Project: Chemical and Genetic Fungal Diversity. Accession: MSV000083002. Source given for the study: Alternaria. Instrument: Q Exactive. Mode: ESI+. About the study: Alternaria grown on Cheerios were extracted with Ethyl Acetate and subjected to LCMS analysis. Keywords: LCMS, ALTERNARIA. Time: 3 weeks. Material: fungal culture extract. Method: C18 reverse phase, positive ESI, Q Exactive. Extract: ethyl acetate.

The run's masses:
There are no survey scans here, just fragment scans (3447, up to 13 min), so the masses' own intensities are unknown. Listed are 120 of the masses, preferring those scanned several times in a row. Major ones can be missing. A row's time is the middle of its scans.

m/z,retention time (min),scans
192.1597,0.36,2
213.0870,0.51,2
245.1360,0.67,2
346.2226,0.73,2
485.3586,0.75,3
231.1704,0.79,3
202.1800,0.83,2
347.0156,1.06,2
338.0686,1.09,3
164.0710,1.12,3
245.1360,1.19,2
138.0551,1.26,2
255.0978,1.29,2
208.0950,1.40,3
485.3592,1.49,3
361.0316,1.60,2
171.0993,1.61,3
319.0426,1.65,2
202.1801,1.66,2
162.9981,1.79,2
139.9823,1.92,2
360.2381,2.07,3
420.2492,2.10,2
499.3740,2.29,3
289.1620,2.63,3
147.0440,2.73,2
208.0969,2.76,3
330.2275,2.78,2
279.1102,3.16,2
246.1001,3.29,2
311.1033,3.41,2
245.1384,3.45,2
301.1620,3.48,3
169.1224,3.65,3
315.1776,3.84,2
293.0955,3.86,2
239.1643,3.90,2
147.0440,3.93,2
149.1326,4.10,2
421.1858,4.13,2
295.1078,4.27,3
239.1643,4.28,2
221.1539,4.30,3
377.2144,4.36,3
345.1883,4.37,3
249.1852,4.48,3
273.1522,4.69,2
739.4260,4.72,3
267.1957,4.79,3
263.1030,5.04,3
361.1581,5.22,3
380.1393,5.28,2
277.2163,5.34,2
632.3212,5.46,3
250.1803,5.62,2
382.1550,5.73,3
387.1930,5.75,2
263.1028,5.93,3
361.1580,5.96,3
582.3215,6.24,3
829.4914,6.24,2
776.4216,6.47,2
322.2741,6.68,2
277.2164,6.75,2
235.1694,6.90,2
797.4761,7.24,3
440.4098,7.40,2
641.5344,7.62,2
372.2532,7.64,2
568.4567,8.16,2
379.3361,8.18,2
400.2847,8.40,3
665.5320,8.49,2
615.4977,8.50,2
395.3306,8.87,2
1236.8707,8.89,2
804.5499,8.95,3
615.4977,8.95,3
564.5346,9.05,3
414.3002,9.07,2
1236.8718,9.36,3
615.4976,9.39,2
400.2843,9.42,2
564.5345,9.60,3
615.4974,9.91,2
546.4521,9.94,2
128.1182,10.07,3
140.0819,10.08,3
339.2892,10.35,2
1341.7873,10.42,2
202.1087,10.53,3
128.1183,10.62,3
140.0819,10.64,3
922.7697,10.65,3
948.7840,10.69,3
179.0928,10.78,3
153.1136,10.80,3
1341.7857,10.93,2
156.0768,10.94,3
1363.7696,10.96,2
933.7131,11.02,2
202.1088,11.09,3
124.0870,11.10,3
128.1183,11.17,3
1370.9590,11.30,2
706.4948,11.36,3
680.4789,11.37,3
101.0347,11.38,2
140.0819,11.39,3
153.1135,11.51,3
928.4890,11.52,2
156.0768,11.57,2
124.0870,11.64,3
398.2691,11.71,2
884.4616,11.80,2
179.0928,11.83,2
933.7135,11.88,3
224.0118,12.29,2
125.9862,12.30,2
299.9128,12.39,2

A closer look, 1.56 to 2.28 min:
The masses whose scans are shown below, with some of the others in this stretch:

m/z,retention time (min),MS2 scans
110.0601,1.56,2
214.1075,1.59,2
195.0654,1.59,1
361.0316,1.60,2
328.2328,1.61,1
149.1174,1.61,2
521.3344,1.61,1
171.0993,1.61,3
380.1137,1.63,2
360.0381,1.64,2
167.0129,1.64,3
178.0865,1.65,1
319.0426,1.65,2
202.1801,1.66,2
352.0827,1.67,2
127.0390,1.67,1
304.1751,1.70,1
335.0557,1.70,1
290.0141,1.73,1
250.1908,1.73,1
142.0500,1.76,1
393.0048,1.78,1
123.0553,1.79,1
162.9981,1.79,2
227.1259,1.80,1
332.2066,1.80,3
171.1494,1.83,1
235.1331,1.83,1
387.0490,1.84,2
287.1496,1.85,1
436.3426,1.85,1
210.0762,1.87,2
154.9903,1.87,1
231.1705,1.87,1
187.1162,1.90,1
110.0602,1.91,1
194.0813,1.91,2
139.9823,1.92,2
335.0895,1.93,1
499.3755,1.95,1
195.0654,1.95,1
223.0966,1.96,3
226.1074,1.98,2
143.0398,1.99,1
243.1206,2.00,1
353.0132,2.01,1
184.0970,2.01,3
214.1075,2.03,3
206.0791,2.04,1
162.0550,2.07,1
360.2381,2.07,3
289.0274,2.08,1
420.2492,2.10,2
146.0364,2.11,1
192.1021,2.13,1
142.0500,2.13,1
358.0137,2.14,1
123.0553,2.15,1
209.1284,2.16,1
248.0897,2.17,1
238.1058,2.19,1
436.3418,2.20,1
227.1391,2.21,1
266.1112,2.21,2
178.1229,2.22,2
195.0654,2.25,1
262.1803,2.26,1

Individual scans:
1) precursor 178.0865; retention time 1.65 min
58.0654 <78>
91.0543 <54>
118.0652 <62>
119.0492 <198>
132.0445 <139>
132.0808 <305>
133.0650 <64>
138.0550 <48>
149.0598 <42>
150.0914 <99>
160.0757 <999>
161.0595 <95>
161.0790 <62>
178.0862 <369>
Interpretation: Ion formula C10H12NO2+; adduct and structure open.
Structure candidates for C10H11NO2 [M+H]+, most likely first: 0.11 5-Hydroxytryptophol, OCCc1c[nH]c2ccc(O)cc12; 0.04 2-(1H-indol-3-yl)ethane-1,1-diol, OC(O)Cc1c[nH]c2ccccc12; 0.85 none of these
Annotated peaks: 58.0654 C3H8N+; 91.0543 C7H7+ loss of C3H5NO2; 118.0652 C8H8N+ loss of C2H4O2; 119.0492 C8H7O+ loss of C2H5NO; 132.0445 C8H6NO+ loss of C2H6O; 132.0808 C9H10N+ loss of CH2O2; 133.0650 C9H9O+ loss of CH3NO; 138.0550 C7H8NO2+ loss of C3H4; 149.0598 C9H9O2+ loss of CH3N; 150.0914 C9H12NO+ loss of CO; 160.0757 C10H10NO+ loss of H2O; 161.0595 C10H9O2+ loss of NH3; 178.0862 C10H12NO2+ (precursor)

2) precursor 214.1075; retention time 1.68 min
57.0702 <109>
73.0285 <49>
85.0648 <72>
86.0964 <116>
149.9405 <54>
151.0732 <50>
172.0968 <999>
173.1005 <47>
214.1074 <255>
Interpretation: Ion formula C10H16NO4+; adduct and structure open.
Annotated peaks: 57.0702 C4H9+; 73.0285 C3H5O2+; 85.0648 C5H9O+; 86.0964 C5H12N+; 172.0968 C8H14NO3+ loss of C2H2O; 214.1074 C10H16NO4+ (precursor)

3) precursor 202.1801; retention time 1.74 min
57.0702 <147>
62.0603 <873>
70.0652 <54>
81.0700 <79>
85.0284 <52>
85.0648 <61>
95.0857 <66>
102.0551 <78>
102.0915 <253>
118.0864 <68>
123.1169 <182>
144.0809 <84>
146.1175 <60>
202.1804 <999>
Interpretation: Ion formula C11H24NO2+; adduct and structure open.
Structure candidates for C11H23NO2 [M+H]+, most likely first: 0.26 N-(2-hydroxyethyl)nonanamide, CCCCCCCCC(=O)NCCO; 0.08 4-Hydroxy-1-(2-hydroxyethyl)-2,2,6,6-tetramethylpiperidine, CC1(C)CC(O)CC(C)(C)N1CCO; 0.66 none of these
Annotated peaks: 57.0702 C4H9+; 62.0603 C2H8NO+; 70.0652 C4H8N+; 81.0700 C6H9+; 85.0284 C4H5O2+; 85.0648 C5H9O+; 95.0857 C7H11+; 102.0551 C4H8NO2+; 102.0915 C5H12NO+; 118.0864 C5H12NO2+ loss of C6H12; 123.1169 C9H15+; 146.1175 C7H16NO2+ loss of C4H8; 202.1804 C11H24NO2+ (precursor)

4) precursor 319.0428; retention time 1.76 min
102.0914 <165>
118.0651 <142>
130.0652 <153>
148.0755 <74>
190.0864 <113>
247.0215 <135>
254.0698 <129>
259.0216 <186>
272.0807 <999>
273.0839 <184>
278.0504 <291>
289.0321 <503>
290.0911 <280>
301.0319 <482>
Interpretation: Best ion formula, uncertain: C13H12NaO8+. A better scan would help confirm this. Much of the strong signal is not assigned to this ion.

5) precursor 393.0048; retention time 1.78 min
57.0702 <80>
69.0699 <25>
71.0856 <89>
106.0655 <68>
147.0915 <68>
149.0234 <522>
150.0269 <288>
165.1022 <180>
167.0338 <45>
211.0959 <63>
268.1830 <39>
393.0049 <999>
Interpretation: Low-mass fragments fit 165.1022 C9H13N2O+, 147.0915 C9H11N2+, 106.0655 C7H8N+, 71.0856 C5H11+, 57.0702 C4H9+. Formula: undetermined. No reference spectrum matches.

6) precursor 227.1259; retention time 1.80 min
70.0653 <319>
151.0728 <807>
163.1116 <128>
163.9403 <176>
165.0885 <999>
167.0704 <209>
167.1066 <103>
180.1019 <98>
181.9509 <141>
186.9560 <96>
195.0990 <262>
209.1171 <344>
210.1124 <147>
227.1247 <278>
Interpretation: Precursor loses CH4O to 195.0990. Low-mass fragments fit 167.0704 C9H11O3+, 163.1116 C11H15O+, 70.0653 C4H8N+. Commonly read as 70.0653 (proline immonium), though other structures fit. Formula: undetermined. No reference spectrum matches.

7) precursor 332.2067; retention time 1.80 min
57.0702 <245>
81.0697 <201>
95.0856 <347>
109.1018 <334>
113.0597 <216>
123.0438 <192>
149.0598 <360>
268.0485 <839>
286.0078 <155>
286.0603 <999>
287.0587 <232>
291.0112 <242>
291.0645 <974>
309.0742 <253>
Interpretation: Best ion formula, uncertain: C16H30NO6+. A better scan would help confirm this. Much of the strong signal is not assigned to this ion.

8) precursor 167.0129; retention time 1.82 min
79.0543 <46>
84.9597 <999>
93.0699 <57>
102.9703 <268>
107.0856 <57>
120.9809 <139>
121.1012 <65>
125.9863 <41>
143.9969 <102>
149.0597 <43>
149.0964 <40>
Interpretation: Likely inorganic or metal-containing ion.

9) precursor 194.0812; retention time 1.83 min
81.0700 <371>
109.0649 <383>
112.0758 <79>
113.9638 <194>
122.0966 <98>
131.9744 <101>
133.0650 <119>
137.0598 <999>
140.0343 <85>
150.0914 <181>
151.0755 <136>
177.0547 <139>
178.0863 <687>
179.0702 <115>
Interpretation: Ion formula C10H12NO3+; adduct and structure open.
Annotated peaks: 81.0700 C6H9+; 109.0649 C7H9O+ loss of C3H3NO2; 112.0758 C6H10NO+ loss of C4H2O2; 122.0966 C8H12N+ loss of C2O3; 133.0650 C9H9O+ loss of CH3NO2; 137.0598 C8H9O2+ loss of C2H3NO; 140.0343 C6H6NO3+ loss of C4H6; 150.0914 C9H12NO+ loss of CO2; 151.0755 C9H11O2+ loss of HNCO; 177.0547 C10H9O3+ loss of NH3

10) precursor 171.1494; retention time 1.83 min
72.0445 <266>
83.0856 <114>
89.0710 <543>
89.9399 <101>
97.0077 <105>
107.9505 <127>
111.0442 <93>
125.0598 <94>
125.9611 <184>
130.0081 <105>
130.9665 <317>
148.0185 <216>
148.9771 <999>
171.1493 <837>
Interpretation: Best ion formula, uncertain: C9H19N2O+.

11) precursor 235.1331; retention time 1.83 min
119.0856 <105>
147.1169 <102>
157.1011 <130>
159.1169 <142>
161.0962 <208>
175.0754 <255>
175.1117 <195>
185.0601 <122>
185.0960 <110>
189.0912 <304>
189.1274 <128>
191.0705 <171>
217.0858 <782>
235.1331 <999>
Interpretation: Ion formula C14H19O3+; adduct and structure open. Class: Pyrans.
Structure candidates for C14H18O3 [M+H]+, most likely first: 0.11 Phomenin B, CC=C(C)C=C(C)c1cc(OC)c(C)c(=O)o1; 0.07 CC=C(C)C=C(C)c1oc(=O)cc(OC)c1C; 0.82 none of these
Annotated peaks: 119.0856 C9H11+; 147.1169 C11H15+ loss of C3H4O3; 157.1011 C12H13+ loss of C2H6O3; 159.1169 C12H15+ loss of C2H4O3; 161.0962 C11H13O+ loss of C3H6O2; 175.0754 C11H11O2+ loss of C3H8O; 175.1117 C12H15O+ loss of C2H4O2; 185.0960 C13H13O+; 189.0912 C12H13O2+ loss of C2H6O; 189.1274 C13H17O+ loss of CH2O2; 191.0705 C11H11O3+ loss of C3H8; 235.1331 C14H19O3+ (precursor)

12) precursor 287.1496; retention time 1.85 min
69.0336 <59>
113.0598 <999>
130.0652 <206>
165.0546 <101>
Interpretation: [M+H]+ of C14H22O6; best candidate, uncertain: C=C(C)C(=O)OCCOCCOCCOC(=O)C(=C)C. Class: Carboxylic acids and derivatives.
Structure candidates for C14H22O6 [M+H]+, most likely first: 0.65 C=C(C)C(=O)OCCOCCOCCOC(=O)C(=C)C; 0.35 none of these
Annotated peaks: 69.0336 C4H5O+; 113.0598 C6H9O2+

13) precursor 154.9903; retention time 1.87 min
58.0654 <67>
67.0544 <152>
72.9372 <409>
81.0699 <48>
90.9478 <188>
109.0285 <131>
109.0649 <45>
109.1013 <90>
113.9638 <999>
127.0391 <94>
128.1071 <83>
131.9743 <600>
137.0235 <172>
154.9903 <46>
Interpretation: Likely inorganic or metal-containing ion.

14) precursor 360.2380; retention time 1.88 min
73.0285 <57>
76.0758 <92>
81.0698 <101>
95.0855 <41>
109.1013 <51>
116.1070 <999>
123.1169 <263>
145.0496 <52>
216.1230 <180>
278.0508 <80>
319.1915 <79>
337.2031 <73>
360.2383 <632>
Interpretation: Likely formula C18H33NO6 ([M+H]+, ion C18H34NO6+). A better scan would help confirm this.
Annotated peaks: 73.0285 C3H5O2+; 76.0758 C3H10NO+; 81.0698 C6H9+; 95.0855 C7H11+; 109.1013 C8H13+; 116.1070 C6H14NO+; 123.1169 C9H15+; 145.0496 C6H9O4+; 216.1230 C10H18NO4+; 360.2383 C18H34NO6+ (precursor)

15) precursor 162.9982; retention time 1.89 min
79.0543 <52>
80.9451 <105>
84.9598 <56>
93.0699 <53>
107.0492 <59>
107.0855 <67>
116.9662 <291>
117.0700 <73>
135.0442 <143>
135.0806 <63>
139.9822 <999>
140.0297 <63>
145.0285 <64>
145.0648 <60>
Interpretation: Likely inorganic or metal-containing ion. A better scan would help confirm this.

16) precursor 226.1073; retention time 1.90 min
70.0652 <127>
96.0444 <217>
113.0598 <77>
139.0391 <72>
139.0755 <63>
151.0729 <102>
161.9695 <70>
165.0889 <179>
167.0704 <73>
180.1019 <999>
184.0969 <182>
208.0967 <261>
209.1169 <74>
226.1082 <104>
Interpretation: Likely formula C11H15NO4 ([M+H]+, ion C11H16NO4+). Class: Carboxylic acids and derivatives.
Annotated peaks: 70.0652 C4H8N+; 96.0444 C5H6NO+; 113.0598 C6H9O2+; 139.0391 C7H7O3+ loss of C4H9NO; 139.0755 C8H11O2+ loss of C3H5NO2; 167.0704 C9H11O3+ loss of C2H5NO; 180.1019 C10H14NO2+ loss of CH2O2; 184.0969 C9H14NO3+ loss of C2H2O; 208.0967 C11H14NO3+ loss of H2O; 226.1082 C11H16NO4+ (precursor)

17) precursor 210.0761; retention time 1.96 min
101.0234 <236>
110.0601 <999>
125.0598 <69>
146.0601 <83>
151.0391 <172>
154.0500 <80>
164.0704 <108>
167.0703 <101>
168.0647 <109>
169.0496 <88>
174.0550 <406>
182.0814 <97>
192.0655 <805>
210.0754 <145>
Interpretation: Likely formula C10H11NO4 ([M+H]+, ion C10H12NO4+).
Structure candidates for C10H11NO4 [M+H]+, most likely first: 0.38 4-(2-hydroxyanilino)-4-oxobutanoic acid, O=C(O)CCC(=O)Nc1ccccc1O; 0.06 4-(2-amino-5-hydroxyphenyl)-4-oxobutanoic acid, Nc1ccc(O)cc1C(=O)CCC(=O)O; 0.56 none of these
Annotated peaks: 101.0234 C4H5O3+; 110.0601 C6H8NO+; 125.0598 C7H9O2+ loss of C3H3NO2; 146.0601 C9H8NO+ loss of CH2O2 + H2O; 151.0391 C8H7O3+ loss of C2H5NO; 154.0500 C7H8NO3+ loss of C3H4O; 164.0704 C9H10NO2+ loss of CH2O2; 167.0703 C9H11O3+ loss of HNCO; 168.0647 C8H10NO3+ loss of C2H2O; 169.0496 C8H9O4+ loss of C2H3N; 174.0550 C10H8NO2+ loss of 2 H2O; 182.0814 C9H12NO3+ loss of CO; 192.0655 C10H10NO3+ loss of H2O; 210.0754 C10H12NO4+ (precursor)

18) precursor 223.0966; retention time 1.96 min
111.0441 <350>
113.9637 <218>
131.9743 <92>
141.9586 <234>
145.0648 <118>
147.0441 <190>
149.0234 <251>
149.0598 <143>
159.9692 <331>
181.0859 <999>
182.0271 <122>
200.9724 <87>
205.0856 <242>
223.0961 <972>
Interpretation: Likely formula C12H14O4 ([M+H]+, ion C12H15O4+).
Annotated peaks: 111.0441 C6H7O2+; 145.0648 C10H9O+ loss of C2H6O3; 147.0441 C9H7O2+ loss of C3H8O2; 149.0234 C8H5O3+ loss of C4H10O; 149.0598 C9H9O2+ loss of C3H6O2; 181.0859 C10H13O3+ loss of C2H2O; 205.0856 C12H13O3+ loss of H2O; 223.0961 C12H15O4+ (precursor)

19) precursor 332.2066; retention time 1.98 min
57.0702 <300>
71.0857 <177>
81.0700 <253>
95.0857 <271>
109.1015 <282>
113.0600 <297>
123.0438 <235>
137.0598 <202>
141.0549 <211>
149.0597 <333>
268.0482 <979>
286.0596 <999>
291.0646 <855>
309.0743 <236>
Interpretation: Best ion formula, uncertain: C16H30NO6+. A better scan would help confirm this.

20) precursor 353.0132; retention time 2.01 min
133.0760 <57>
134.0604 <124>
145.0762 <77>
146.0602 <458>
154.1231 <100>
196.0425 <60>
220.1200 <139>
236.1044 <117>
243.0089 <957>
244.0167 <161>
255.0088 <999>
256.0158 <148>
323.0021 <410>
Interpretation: Precursor loses CH2O to 323.0021. Low-mass fragments fit 145.0762 C9H9N2+, 133.0760 C8H9N2+. Formula: undetermined. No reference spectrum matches.

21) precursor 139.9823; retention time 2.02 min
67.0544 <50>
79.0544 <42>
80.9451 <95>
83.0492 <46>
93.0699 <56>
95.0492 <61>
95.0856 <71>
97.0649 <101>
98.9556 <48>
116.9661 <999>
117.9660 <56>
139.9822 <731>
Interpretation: Formula: undetermined. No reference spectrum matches.

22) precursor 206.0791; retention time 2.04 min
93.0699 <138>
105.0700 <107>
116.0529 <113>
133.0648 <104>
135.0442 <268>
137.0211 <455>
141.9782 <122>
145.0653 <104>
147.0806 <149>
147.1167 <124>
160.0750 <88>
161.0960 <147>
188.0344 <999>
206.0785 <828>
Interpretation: Best ion formula, uncertain: C9H13NNaO3+. A better scan would help confirm this.

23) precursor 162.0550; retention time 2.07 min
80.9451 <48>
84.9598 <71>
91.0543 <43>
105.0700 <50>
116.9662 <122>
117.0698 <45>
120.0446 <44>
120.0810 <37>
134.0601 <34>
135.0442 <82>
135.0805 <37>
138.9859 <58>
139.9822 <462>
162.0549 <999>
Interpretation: Best ion formula, uncertain: C9H8NO2+. A better scan would help confirm this.

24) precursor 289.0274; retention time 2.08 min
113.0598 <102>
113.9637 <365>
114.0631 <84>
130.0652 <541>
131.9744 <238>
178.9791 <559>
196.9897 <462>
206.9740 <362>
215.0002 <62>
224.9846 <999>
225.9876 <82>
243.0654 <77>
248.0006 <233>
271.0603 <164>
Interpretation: Low-mass fragments fit 130.0652 C9H8N+. Commonly read as 130.0652 (indole methylene), though other structures fit. Formula: undetermined. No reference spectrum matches.

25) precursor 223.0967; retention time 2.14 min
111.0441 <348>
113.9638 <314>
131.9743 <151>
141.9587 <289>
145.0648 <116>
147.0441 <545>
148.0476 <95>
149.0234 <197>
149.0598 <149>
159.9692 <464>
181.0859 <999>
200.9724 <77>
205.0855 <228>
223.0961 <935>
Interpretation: Likely formula C12H14O4 ([M+H]+, ion C12H15O4+).
Annotated peaks: 111.0441 C6H7O2+; 145.0648 C10H9O+ loss of C2H6O3; 147.0441 C9H7O2+ loss of C3H8O2; 149.0234 C8H5O3+ loss of C4H10O; 149.0598 C9H9O2+ loss of C3H6O2; 181.0859 C10H13O3+ loss of C2H2O; 205.0855 C12H13O3+ loss of H2O; 223.0961 C12H15O4+ (precursor)

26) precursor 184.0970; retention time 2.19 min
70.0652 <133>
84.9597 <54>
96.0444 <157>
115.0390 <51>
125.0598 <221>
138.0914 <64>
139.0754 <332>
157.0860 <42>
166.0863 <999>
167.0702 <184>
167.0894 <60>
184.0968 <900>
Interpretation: Likely formula C9H13NO3 ([M+H]+, ion C9H14NO3+).
Structure candidates for C9H13NO3 [M+H]+, most likely first: 0.16 3-Aipta, CC(=O)C1=C(O)C(C(C)C)NC1=O; 0.84 none of these
Annotated peaks: 70.0652 C4H8N+; 96.0444 C5H6NO+ loss of C4H8O2; 115.0390 C5H7O3+ loss of C4H7N; 125.0598 C7H9O2+ loss of C2H5NO; 138.0914 C8H12NO+ loss of CH2O2; 139.0754 C8H11O2+ loss of CH3NO; 157.0860 C8H13O3+ loss of HCN; 166.0863 C9H12NO2+ loss of H2O; 167.0702 C9H11O3+ loss of NH3; 184.0968 C9H14NO3+ (precursor)

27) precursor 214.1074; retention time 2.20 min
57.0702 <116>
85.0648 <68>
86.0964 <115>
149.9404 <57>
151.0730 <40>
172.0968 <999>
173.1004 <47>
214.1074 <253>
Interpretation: Ion formula C10H16NO4+; adduct and structure open.
Annotated peaks: 57.0702 C4H9+; 85.0648 C5H9O+; 86.0964 C5H12N+; 172.0968 C8H14NO3+ loss of C2H2O; 214.1074 C10H16NO4+ (precursor)

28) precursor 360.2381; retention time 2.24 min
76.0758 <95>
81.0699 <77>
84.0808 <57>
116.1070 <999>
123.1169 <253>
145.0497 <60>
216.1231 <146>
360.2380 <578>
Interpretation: Likely formula C18H33NO6 ([M+H]+, ion C18H34NO6+).
Annotated peaks: 76.0758 C3H10NO+; 81.0699 C6H9+; 84.0808 C5H10N+; 116.1070 C6H14NO+; 123.1169 C9H15+; 145.0497 C6H9O4+; 216.1231 C10H18NO4+; 360.2380 C18H34NO6+ (precursor)

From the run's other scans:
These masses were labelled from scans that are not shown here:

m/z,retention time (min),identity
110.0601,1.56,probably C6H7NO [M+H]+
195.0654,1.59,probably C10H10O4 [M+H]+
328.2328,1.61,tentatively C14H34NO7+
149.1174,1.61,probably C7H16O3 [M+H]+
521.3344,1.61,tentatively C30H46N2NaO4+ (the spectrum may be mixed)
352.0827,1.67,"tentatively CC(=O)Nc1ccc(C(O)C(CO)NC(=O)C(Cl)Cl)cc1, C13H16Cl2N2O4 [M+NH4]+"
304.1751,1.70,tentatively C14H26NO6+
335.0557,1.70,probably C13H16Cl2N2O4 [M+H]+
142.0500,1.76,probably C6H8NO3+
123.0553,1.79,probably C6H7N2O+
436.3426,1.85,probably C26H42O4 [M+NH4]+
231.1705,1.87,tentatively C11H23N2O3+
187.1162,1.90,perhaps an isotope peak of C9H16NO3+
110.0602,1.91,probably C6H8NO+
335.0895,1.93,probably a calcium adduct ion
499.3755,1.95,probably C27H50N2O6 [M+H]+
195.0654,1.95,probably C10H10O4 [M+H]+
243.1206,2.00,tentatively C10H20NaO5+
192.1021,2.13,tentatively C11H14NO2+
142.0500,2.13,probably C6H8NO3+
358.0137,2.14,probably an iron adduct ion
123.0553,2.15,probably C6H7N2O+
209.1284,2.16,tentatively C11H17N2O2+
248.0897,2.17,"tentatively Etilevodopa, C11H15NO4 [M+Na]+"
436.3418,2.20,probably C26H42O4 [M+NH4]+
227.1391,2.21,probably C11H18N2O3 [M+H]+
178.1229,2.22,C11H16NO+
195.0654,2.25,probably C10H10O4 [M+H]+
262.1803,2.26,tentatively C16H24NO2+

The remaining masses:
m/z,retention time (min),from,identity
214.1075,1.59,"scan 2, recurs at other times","C10H16NO4+ (perhaps background, or a peak's tail)"
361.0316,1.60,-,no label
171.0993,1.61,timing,probably [M+Na]+ of the molecule that gives 149.1174 (C7H16O3)
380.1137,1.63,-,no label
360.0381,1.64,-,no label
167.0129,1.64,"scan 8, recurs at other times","probably an inorganic or metal-containing ion (perhaps background, or a peak's tail)"
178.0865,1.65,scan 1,C10H12NO2+
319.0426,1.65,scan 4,tentatively C13H12NaO8+ (the spectrum may be mixed)
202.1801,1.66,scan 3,C11H24NO2+
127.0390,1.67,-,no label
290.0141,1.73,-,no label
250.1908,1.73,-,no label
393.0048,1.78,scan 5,no label
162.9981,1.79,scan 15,probably an inorganic or metal-containing ion
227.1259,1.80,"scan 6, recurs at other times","no label (perhaps background, or a peak's tail)"
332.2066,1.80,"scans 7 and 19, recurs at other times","tentatively C16H30NO6+ (the spectrum may be mixed) (perhaps background, or a peak's tail)"
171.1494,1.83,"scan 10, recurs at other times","tentatively C9H19N2O+ (perhaps background, or a peak's tail)"
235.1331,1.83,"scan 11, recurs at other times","C14H19O3+ (perhaps background, or a peak's tail)"
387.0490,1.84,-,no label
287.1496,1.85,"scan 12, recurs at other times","tentatively C=C(C)C(=O)OCCOCCOCCOC(=O)C(=C)C, C14H22O6 [M+H]+, usually a lab contaminant (perhaps background, or a peak's tail)"
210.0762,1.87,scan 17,probably C10H11NO4 [M+H]+
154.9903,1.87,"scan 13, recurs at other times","probably an inorganic or metal-containing ion (perhaps background, or a peak's tail)"
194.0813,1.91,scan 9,C10H12NO3+
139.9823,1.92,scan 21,no label
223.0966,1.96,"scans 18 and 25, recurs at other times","probably C12H14O4 [M+H]+ (perhaps background, or a peak's tail)"
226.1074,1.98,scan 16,probably C11H15NO4 [M+H]+
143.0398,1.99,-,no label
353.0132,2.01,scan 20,no label
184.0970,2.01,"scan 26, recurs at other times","probably C9H13NO3 [M+H]+ (perhaps background, or a peak's tail)"
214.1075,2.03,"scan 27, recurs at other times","C10H16NO4+ (perhaps background, or a peak's tail)"
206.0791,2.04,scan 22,tentatively C9H13NNaO3+
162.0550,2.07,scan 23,tentatively C9H8NO2+
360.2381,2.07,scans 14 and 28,probably C18H33NO6 [M+H]+
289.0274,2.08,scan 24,no label
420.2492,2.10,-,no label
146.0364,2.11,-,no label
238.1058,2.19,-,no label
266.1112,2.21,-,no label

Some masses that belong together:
- At 1.61 min, 2 masses probably come from one molecule, C7H16O3: 149.1174 [M+H]+ and 171.0993 [M+Na]+.